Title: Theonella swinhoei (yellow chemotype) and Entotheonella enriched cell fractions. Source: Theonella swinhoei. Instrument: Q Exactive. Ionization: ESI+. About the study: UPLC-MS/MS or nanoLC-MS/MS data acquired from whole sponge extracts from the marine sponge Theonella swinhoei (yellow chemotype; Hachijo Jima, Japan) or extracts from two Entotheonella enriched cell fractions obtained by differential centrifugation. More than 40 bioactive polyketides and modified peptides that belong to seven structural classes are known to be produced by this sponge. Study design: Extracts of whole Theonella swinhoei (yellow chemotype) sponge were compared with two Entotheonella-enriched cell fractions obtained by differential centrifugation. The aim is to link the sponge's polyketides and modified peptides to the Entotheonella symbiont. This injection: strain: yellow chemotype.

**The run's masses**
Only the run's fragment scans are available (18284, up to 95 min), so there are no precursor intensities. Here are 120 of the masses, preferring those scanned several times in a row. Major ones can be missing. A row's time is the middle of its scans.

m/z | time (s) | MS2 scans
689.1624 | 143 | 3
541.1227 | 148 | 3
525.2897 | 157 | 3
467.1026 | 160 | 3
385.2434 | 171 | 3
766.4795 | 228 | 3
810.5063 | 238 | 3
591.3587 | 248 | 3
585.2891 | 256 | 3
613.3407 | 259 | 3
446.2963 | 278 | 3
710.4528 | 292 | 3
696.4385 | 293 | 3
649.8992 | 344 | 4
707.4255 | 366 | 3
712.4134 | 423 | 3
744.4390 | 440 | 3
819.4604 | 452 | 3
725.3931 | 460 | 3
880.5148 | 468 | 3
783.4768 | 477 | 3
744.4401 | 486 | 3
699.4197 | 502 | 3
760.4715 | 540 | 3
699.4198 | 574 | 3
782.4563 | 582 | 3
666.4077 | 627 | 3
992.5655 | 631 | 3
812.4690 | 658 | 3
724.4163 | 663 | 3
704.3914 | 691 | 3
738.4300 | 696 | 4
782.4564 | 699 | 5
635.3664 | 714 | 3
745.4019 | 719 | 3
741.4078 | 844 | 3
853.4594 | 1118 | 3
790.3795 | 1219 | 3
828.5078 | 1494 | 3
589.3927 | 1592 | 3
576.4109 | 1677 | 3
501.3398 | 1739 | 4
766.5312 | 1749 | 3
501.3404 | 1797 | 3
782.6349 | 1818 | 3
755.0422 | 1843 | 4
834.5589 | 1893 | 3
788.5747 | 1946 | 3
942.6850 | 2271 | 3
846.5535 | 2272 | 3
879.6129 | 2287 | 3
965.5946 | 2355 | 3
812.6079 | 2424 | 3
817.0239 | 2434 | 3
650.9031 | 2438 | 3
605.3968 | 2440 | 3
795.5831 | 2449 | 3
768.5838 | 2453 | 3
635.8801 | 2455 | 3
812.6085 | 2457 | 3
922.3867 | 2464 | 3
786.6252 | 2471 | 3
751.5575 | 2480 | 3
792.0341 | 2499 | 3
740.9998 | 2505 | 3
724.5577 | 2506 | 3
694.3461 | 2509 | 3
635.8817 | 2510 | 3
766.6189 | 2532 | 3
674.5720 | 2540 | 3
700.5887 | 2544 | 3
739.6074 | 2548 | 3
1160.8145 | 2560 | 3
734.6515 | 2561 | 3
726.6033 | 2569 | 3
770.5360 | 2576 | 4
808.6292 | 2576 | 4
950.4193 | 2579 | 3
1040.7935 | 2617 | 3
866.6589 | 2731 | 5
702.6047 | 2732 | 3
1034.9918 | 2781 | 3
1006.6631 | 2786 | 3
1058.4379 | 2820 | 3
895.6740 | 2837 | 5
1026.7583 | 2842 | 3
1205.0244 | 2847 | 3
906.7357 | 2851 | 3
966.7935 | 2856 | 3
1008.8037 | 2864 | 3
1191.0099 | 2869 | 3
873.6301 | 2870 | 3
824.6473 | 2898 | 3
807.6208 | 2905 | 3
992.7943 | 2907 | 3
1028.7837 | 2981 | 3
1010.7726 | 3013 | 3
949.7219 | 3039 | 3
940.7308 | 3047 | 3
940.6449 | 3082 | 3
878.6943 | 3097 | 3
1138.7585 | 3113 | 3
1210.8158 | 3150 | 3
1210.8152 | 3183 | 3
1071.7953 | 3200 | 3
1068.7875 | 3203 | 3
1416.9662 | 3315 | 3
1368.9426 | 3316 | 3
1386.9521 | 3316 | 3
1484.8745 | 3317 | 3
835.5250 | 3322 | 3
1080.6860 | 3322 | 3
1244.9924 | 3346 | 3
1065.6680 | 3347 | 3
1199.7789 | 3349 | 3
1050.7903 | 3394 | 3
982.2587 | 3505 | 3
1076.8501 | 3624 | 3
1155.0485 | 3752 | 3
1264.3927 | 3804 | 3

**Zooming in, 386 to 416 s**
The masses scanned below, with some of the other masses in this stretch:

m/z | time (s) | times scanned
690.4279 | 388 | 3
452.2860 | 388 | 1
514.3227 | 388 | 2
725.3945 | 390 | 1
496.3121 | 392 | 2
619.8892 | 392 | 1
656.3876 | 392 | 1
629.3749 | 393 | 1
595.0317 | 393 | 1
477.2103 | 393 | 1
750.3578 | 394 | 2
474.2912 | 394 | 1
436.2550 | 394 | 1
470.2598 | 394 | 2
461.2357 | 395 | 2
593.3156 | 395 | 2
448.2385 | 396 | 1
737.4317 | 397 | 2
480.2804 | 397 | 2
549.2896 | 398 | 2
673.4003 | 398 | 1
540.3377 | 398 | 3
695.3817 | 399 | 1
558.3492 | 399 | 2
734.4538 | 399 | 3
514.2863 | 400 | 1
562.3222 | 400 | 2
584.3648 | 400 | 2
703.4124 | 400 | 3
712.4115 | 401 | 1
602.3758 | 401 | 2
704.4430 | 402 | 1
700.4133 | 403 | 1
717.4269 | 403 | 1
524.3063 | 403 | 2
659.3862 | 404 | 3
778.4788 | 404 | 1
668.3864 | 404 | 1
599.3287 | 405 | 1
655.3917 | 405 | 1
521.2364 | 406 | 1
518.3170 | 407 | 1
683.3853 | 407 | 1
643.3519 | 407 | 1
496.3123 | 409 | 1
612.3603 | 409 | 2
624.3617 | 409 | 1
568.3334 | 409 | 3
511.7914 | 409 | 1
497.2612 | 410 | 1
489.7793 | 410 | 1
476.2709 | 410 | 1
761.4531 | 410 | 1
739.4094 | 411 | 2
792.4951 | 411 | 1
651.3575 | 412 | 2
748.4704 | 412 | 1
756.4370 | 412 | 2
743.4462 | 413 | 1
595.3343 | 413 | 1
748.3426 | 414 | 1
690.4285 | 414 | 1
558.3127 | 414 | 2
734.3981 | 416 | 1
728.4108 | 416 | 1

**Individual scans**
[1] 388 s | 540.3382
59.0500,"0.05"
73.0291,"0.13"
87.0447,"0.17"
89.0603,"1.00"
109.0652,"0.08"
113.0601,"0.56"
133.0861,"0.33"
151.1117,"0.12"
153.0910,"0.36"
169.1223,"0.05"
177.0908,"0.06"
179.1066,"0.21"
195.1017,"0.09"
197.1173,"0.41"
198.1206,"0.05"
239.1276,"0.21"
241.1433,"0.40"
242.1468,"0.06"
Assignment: Tentative composition C25H50NO11+.
Annotated peaks:
  m/z 241.1433 C13H21O4+
  m/z 239.1276 C13H19O4+
  m/z 197.1173 C11H17O3+
  m/z 195.1017 C11H15O3+
  m/z 179.1066 C11H15O2+
  m/z 177.0908 C11H13O2+
  m/z 169.1223 C10H17O2+
  m/z 153.0910 C9H13O2+
  m/z 151.1117 C10H15O+
  m/z 113.0601 C6H9O2+
  m/z 109.0652 C7H9O+
  m/z 89.0603 C4H9O2+
  m/z 87.0447 C4H7O2+
  m/z 73.0291 C3H5O2+
  m/z 59.0500 C3H7O+

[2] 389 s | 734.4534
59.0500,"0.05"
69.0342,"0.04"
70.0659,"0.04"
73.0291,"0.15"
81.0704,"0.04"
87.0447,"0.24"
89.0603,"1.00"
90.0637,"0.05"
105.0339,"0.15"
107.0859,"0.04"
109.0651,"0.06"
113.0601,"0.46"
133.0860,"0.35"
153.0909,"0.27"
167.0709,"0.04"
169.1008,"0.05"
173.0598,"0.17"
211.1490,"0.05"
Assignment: Low-mass fragments fit 89.0603 C4H9O2+, 87.0447 C4H7O2+, 73.0291 C3H5O2+, 59.0500 C3H7O+. Often a marker: 89.0603 (polyethylene glycol unit); isomers are possible.

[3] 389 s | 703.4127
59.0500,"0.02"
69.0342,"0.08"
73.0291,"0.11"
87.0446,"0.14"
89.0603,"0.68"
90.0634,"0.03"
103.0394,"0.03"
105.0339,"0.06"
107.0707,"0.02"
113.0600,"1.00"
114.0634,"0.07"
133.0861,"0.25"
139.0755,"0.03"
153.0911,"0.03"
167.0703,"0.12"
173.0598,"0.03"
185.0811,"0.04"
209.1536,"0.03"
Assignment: Tentative composition C32H63O16+.
Annotated peaks:
  m/z 167.0703 C9H11O3+
  m/z 113.0600 C6H9O2+
  m/z 105.0339 C7H5O+
  m/z 89.0603 C4H9O2+
  m/z 87.0446 C4H7O2+
  m/z 73.0291 C3H5O2+
  m/z 69.0342 C4H5O+
Chance of each structure for C32H62O16 [M+H]+:
  C=C(C)C(=O)OCCOCCOCCOCCOCCOCCOCCOCCOCCOCCOCCOCCOCCOCCO: 0.32
  not listed: 0.68

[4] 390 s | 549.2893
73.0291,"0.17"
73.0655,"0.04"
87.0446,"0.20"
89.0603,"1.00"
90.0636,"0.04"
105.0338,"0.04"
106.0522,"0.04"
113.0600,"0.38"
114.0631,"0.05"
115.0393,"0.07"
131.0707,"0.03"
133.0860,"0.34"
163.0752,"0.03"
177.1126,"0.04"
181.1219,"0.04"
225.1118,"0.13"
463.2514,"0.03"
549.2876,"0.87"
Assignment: Tentative formulas, best first: C26H45O12+, score 0.24. Low-mass fragments fit 89.0603 C4H9O2+, 87.0446 C4H7O2+, 73.0291 C3H5O2+. Often a marker: 89.0603 (polyethylene glycol unit); isomers are possible.

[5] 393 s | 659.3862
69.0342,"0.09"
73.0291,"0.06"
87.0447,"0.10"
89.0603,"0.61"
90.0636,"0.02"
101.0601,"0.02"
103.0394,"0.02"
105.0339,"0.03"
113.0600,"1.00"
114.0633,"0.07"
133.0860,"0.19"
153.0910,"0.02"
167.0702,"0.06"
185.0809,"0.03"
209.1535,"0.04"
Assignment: Tentative composition C30H59O15+. This ion alone may not settle the call.
Annotated peaks:
  m/z 209.1535 C13H21O2+
  m/z 167.0702 C9H11O3+
  m/z 113.0600 C6H9O2+
  m/z 89.0603 C4H9O2+
  m/z 87.0447 C4H7O2+
  m/z 73.0291 C3H5O2+
  m/z 69.0342 C4H5O+

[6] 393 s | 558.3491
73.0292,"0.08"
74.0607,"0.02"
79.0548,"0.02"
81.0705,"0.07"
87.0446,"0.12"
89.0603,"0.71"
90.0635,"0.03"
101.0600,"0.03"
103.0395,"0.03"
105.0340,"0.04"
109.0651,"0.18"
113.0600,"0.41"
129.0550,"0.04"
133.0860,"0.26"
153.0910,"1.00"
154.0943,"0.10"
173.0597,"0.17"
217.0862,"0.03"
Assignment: Tentative formulas, best first: C25H52NO12+, score 0.08. Low-mass fragments fit 89.0603 C4H9O2+, 87.0446 C4H7O2+, 81.0705 C6H9+, 73.0292 C3H5O2+. Often a marker: 89.0603 (polyethylene glycol unit); isomers are possible.

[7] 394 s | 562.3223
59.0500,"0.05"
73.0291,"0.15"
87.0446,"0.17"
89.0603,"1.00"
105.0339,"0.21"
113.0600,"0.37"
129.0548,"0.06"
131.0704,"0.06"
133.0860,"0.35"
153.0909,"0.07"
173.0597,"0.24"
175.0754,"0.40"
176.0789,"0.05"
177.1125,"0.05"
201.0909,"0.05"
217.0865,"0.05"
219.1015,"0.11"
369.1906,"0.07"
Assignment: Tentative formulas, best first: C27H48NO11+, score 0.19. Low-mass fragments fit 89.0603 C4H9O2+, 87.0446 C4H7O2+, 73.0291 C3H5O2+. Often a marker: 89.0603 (polyethylene glycol unit); isomers are possible.

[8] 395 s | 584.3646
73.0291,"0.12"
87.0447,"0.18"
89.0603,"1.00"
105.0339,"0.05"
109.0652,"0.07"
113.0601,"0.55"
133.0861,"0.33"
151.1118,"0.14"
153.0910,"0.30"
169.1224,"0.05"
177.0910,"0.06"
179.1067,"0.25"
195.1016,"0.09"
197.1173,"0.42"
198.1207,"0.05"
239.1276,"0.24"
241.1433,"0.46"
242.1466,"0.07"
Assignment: Tentative composition C27H54NO12+.
Annotated peaks:
  m/z 241.1433 C13H21O4+
  m/z 239.1276 C13H19O4+
  m/z 197.1173 C11H17O3+
  m/z 195.1016 C11H15O3+
  m/z 179.1067 C11H15O2+
  m/z 177.0910 C11H13O2+
  m/z 169.1224 C10H17O2+
  m/z 153.0910 C9H13O2+
  m/z 151.1118 C10H15O+
  m/z 113.0601 C6H9O2+
  m/z 109.0652 C7H9O+
  m/z 105.0339 C7H5O+
  m/z 89.0603 C4H9O2+
  m/z 87.0447 C4H7O2+
  m/z 73.0291 C3H5O2+

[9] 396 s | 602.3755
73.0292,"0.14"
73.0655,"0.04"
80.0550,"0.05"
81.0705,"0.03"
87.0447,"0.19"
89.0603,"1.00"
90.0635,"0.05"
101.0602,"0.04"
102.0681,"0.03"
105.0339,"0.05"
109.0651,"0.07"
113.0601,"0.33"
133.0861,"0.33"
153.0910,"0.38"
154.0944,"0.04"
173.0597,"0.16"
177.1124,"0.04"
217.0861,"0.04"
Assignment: Low-mass fragments fit 89.0603 C4H9O2+, 87.0447 C4H7O2+, 73.0292 C3H5O2+. Often a marker: 89.0603 (polyethylene glycol unit); isomers are possible.

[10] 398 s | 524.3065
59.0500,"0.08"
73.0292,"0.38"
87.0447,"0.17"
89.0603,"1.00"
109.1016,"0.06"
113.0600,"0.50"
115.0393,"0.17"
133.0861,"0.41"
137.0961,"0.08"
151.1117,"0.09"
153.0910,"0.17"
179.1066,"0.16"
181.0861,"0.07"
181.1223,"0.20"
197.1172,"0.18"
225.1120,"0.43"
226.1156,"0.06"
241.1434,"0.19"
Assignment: Tentative formulas, best first: C24H46NO11+, score 0.30. Low-mass fragments fit 89.0603 C4H9O2+, 87.0447 C4H7O2+, 73.0292 C3H5O2+, 59.0500 C3H7O+. Often a marker: 89.0603 (polyethylene glycol unit); isomers are possible.

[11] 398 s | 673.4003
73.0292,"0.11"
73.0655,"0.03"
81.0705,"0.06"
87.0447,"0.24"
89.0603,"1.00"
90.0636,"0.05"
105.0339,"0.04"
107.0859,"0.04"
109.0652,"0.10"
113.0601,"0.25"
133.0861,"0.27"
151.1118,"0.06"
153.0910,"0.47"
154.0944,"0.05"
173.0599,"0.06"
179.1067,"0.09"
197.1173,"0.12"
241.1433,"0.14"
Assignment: Tentative formulas, best first: C31H61O15+, score 0.12. Low-mass fragments fit 89.0603 C4H9O2+, 87.0447 C4H7O2+, 81.0705 C6H9+, 73.0292 C3H5O2+. Often a marker: 89.0603 (polyethylene glycol unit); isomers are possible.

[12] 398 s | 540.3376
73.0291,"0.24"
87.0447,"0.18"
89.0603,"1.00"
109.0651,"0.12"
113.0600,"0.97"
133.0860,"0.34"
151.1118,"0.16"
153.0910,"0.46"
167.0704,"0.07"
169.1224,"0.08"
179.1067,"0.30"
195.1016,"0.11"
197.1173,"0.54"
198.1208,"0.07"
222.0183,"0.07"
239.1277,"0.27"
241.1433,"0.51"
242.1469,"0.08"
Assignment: Tentative composition C25H50NO11+.
Annotated peaks:
  m/z 241.1433 C13H21O4+
  m/z 239.1277 C13H19O4+
  m/z 197.1173 C11H17O3+
  m/z 195.1016 C11H15O3+
  m/z 179.1067 C11H15O2+
  m/z 169.1224 C10H17O2+
  m/z 167.0704 C9H11O3+
  m/z 153.0910 C9H13O2+
  m/z 151.1118 C10H15O+
  m/z 113.0600 C6H9O2+
  m/z 109.0651 C7H9O+
  m/z 89.0603 C4H9O2+
  m/z 87.0447 C4H7O2+
  m/z 73.0291 C3H5O2+

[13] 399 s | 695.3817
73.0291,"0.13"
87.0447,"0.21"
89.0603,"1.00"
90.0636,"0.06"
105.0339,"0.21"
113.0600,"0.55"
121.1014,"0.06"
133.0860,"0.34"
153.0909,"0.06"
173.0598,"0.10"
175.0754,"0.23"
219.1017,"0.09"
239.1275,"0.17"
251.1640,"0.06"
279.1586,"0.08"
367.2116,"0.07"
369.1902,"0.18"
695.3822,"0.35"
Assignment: Tentative formulas, best first: C33H59O15+, score 0.18; C40H55O10+, score 0.08. Low-mass fragments fit 89.0603 C4H9O2+, 87.0447 C4H7O2+, 73.0291 C3H5O2+. Often a marker: 89.0603 (polyethylene glycol unit); isomers are possible.

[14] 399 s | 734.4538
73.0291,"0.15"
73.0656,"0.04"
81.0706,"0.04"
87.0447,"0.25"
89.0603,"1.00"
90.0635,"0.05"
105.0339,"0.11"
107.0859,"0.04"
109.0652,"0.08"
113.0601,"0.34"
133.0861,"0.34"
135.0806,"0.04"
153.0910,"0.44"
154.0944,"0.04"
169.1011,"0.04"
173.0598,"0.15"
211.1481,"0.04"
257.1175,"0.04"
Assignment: Low-mass fragments fit 89.0603 C4H9O2+, 87.0447 C4H7O2+, 73.0291 C3H5O2+. Often a marker: 89.0603 (polyethylene glycol unit); isomers are possible.

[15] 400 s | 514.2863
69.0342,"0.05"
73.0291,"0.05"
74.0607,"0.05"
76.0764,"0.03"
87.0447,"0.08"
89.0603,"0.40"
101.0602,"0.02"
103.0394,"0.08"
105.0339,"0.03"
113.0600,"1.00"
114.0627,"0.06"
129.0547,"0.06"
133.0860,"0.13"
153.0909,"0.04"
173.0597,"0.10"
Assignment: C22H44NO12+; most likely C22H40O12 as [M+NH4]+. No structure assigned.
Annotated peaks:
  m/z 153.0909 C9H13O2+
  m/z 129.0547 C6H9O3+
  m/z 113.0600 C6H9O2+
  m/z 103.0394 C4H7O3+
  m/z 89.0603 C4H9O2+
  m/z 87.0447 C4H7O2+
  m/z 73.0291 C3H5O2+
  m/z 69.0342 C4H5O+
Chance of each structure for C22H40O12 [M+NH4]+:
  C=C(C)C(=O)OCCOCCOCCOCCOCCOCCOCCOCCOCC(=O)O: 0.21
  C=C(C)C(=O)OCCOC(=O)COCCOCCOCCOCCOCCOCCOCCO (in silico): 0.09
  not listed: 0.70

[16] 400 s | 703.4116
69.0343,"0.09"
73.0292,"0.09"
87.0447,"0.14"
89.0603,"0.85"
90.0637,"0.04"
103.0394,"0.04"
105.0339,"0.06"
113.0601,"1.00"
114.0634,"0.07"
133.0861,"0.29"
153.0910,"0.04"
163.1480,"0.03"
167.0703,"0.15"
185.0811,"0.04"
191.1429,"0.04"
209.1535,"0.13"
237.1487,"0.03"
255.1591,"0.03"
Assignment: Tentative composition C32H63O16+.
Annotated peaks:
  m/z 209.1535 C13H21O2+
  m/z 191.1429 C13H19O+
  m/z 185.0811 C9H13O4+
  m/z 167.0703 C9H11O3+
  m/z 113.0601 C6H9O2+
  m/z 105.0339 C7H5O+
  m/z 89.0603 C4H9O2+
  m/z 87.0447 C4H7O2+
  m/z 73.0292 C3H5O2+
  m/z 69.0343 C4H5O+
Chance of each structure for C32H62O16 [M+H]+:
  C=C(C)C(=O)OCCOCCOCCOCCOCCOCCOCCOCCOCCOCCOCCOCCOCCOCCO: 0.32
  not listed: 0.68

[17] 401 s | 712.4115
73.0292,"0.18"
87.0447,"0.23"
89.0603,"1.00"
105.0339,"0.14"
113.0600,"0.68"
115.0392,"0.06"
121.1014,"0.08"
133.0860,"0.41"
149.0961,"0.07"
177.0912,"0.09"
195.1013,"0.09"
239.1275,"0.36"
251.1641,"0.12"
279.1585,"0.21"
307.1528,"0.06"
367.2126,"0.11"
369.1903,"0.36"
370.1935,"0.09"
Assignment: Tentative formulas, best first: C33H62NO15+, score 0.21. Low-mass fragments fit 89.0603 C4H9O2+, 87.0447 C4H7O2+, 73.0292 C3H5O2+. Often a marker: 89.0603 (polyethylene glycol unit); isomers are possible.

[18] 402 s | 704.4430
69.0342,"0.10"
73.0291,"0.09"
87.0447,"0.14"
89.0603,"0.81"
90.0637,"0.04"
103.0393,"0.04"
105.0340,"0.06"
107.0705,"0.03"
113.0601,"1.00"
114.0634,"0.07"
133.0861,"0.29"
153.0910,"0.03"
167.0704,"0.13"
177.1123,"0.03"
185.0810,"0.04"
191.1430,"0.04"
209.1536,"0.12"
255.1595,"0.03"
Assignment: Low-mass fragments fit 89.0603 C4H9O2+, 87.0447 C4H7O2+, 73.0291 C3H5O2+. Often a marker: 89.0603 (polyethylene glycol unit); isomers are possible.

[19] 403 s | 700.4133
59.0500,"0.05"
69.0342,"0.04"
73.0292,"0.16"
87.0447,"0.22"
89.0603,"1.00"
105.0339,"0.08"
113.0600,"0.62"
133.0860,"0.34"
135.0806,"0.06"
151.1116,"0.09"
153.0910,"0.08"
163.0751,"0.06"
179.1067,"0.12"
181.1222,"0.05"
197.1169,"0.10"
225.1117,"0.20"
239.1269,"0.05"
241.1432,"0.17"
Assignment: Tentative composition C32H62NO15+.
Annotated peaks:
  m/z 241.1432 C13H21O4+
  m/z 239.1269 C13H19O4+
  m/z 225.1117 C12H17O4+
  m/z 197.1169 C11H17O3+
  m/z 181.1222 C11H17O2+
  m/z 179.1067 C11H15O2+
  m/z 163.0751 C10H11O2+
  m/z 153.0910 C9H13O2+
  m/z 151.1116 C10H15O+
  m/z 135.0806 C9H11O+
  m/z 113.0600 C6H9O2+
  m/z 105.0339 C7H5O+
  m/z 89.0603 C4H9O2+
  m/z 87.0447 C4H7O2+
  m/z 73.0292 C3H5O2+
  m/z 69.0342 C4H5O+
  m/z 59.0500 C3H7O+

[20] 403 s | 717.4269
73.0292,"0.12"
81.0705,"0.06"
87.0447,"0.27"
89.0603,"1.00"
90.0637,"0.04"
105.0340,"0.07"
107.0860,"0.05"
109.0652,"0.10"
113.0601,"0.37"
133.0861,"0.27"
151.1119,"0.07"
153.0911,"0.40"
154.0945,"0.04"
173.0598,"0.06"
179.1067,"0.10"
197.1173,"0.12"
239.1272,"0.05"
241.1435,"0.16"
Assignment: Tentative formulas, best first: C33H65O16+, score 0.12. Low-mass fragments fit 89.0603 C4H9O2+, 87.0447 C4H7O2+, 81.0705 C6H9+, 73.0292 C3H5O2+. Often a marker: 89.0603 (polyethylene glycol unit); isomers are possible.

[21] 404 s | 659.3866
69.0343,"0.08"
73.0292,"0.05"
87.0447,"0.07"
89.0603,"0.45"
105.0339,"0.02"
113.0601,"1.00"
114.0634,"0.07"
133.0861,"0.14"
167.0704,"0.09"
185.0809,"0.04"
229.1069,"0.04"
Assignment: Tentative composition C30H59O15+. This ion alone may not settle the call.
Annotated peaks:
  m/z 229.1069 C11H17O5+
  m/z 167.0704 C9H11O3+
  m/z 113.0601 C6H9O2+
  m/z 89.0603 C4H9O2+
  m/z 87.0447 C4H7O2+
  m/z 73.0292 C3H5O2+
  m/z 69.0343 C4H5O+

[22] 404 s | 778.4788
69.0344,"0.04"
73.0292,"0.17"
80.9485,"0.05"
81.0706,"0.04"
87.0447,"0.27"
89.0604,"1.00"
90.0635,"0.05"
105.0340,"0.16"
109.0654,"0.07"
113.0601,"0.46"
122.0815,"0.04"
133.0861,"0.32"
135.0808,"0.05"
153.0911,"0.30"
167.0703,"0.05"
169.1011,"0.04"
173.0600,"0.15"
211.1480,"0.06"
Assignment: Low-mass fragments fit 89.0604 C4H9O2+, 87.0447 C4H7O2+, 73.0292 C3H5O2+. Often a marker: 89.0604 (polyethylene glycol unit); isomers are possible.

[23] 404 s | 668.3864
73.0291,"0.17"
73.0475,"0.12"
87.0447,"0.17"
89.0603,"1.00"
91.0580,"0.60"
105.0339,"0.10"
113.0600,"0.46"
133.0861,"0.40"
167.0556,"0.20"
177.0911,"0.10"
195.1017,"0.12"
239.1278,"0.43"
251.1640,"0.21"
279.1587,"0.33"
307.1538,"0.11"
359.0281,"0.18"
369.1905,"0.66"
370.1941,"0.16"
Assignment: Low-mass fragments fit 89.0603 C4H9O2+, 87.0447 C4H7O2+, 73.0291 C3H5O2+. Often a marker: 89.0603 (polyethylene glycol unit); isomers are possible.

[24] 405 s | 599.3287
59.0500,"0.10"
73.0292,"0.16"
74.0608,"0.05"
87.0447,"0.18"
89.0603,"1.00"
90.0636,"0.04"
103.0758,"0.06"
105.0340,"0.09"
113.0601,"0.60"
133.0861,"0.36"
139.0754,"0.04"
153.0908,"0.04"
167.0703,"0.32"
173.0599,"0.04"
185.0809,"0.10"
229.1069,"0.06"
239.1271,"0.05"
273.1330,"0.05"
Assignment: Tentative formulas, best first: C27H51O14+, score 0.36. Low-mass fragments fit 89.0603 C4H9O2+, 87.0447 C4H7O2+, 73.0292 C3H5O2+, 59.0500 C3H7O+. Often a marker: 89.0603 (polyethylene glycol unit); isomers are possible.

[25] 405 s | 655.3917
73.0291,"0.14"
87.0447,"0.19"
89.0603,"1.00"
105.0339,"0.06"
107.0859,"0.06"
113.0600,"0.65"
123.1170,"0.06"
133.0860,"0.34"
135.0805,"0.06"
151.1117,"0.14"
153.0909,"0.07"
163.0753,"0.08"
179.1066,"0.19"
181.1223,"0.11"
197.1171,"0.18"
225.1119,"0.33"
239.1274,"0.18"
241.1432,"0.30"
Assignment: Tentative formulas, best first: C31H59O14+, score 0.17. Low-mass fragments fit 89.0603 C4H9O2+, 87.0447 C4H7O2+, 73.0291 C3H5O2+. Often a marker: 89.0603 (polyethylene glycol unit); isomers are possible.

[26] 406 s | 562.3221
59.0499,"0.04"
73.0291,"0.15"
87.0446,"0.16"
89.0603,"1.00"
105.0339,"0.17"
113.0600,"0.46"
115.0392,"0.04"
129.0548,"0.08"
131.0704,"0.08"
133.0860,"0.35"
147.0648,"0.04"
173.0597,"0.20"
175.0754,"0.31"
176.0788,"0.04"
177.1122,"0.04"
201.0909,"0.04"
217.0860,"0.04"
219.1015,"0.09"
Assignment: Tentative formulas, best first: C27H48NO11+, score 0.16. Low-mass fragments fit 89.0603 C4H9O2+, 87.0446 C4H7O2+, 73.0291 C3H5O2+. Often a marker: 89.0603 (polyethylene glycol unit); isomers are possible.

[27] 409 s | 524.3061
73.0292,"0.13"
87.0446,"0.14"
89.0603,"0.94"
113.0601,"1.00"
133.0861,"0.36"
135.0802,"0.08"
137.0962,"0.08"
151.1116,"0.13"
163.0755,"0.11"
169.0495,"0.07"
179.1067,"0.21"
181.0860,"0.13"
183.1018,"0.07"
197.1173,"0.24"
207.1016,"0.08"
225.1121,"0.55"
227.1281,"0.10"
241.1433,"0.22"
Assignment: Tentative formulas, best first: C24H46NO11+, score 0.32. Low-mass fragments fit 89.0603 C4H9O2+, 87.0446 C4H7O2+, 73.0292 C3H5O2+. Often a marker: 89.0603 (polyethylene glycol unit); isomers are possible.

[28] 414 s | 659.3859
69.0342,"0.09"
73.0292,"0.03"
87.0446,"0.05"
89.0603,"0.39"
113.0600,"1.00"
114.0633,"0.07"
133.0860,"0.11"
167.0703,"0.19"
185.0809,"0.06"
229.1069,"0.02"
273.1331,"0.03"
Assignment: Tentative composition C30H59O15+. This ion alone may not settle the call.
Annotated peaks:
  m/z 185.0809 C9H13O4+
  m/z 167.0703 C9H11O3+
  m/z 113.0600 C6H9O2+
  m/z 89.0603 C4H9O2+
  m/z 87.0446 C4H7O2+
  m/z 69.0342 C4H5O+

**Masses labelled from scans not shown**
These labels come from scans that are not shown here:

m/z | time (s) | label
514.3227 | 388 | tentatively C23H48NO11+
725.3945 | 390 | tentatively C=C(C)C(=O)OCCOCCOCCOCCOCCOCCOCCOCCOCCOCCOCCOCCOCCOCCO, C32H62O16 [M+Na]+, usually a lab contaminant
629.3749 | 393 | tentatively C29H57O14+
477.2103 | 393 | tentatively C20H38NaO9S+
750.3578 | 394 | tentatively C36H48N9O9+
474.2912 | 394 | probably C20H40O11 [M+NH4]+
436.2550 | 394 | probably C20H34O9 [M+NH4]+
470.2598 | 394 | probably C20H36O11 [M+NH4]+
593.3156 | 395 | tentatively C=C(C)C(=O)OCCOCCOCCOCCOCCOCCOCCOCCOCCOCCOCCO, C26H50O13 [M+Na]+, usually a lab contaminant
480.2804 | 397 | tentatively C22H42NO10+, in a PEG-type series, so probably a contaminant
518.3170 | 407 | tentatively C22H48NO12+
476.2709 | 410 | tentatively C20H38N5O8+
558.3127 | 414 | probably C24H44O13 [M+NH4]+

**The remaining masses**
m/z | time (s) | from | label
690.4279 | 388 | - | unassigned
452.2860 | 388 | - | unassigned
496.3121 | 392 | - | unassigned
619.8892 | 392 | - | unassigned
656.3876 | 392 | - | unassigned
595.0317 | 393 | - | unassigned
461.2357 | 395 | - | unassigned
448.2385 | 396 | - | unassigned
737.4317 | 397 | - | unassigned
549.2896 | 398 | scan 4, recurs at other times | unassigned (perhaps background, or a peak's tail)
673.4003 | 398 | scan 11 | unassigned
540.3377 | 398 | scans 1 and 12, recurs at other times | tentatively C25H50NO11+ (perhaps background, or a peak's tail)
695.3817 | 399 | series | likely an ethoxylated polymer, one of a series with steps of C2H4O
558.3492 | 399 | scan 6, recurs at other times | unassigned (perhaps background, or a peak's tail)
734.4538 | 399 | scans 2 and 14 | unassigned
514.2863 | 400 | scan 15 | probably C22H40O12 [M+NH4]+
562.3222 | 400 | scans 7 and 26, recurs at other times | unassigned (perhaps background, or a peak's tail)
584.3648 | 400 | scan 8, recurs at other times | tentatively C27H54NO12+ (perhaps background, or a peak's tail)
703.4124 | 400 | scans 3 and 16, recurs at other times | tentatively C32H63O16+ (perhaps background, or a peak's tail)
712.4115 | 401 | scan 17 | unassigned
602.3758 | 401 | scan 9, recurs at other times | unassigned (perhaps background, or a peak's tail)
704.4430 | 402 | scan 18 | unassigned
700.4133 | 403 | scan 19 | tentatively C32H62NO15+
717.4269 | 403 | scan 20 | unassigned
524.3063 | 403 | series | likely an ethoxylated polymer, one of a series with steps of C2H4O
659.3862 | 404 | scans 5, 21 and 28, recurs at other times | tentatively C30H59O15+ (perhaps background, or a peak's tail)
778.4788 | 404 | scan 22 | unassigned
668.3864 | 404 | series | likely an ethoxylated polymer, one of a series with steps of C2H4O
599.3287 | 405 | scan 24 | unassigned
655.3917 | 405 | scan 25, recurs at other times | unassigned (perhaps background, or a peak's tail)
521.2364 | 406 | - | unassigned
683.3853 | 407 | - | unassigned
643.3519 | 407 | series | likely an ethoxylated polymer, one of a series with steps of C2H4O
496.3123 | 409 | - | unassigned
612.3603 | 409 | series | likely an ethoxylated polymer, one of a series with steps of C2H4O
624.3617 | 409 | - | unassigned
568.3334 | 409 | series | likely an ethoxylated polymer, one of a series with steps of C2H4O
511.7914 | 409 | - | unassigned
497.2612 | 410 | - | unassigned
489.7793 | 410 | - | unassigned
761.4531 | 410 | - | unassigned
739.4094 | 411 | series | likely an ethoxylated polymer, one of a series with steps of C2H4O
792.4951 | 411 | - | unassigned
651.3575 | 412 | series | likely an ethoxylated polymer, one of a series with steps of C2H4O
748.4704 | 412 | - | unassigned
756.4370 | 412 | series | likely an ethoxylated polymer, one of a series with steps of C2H4O
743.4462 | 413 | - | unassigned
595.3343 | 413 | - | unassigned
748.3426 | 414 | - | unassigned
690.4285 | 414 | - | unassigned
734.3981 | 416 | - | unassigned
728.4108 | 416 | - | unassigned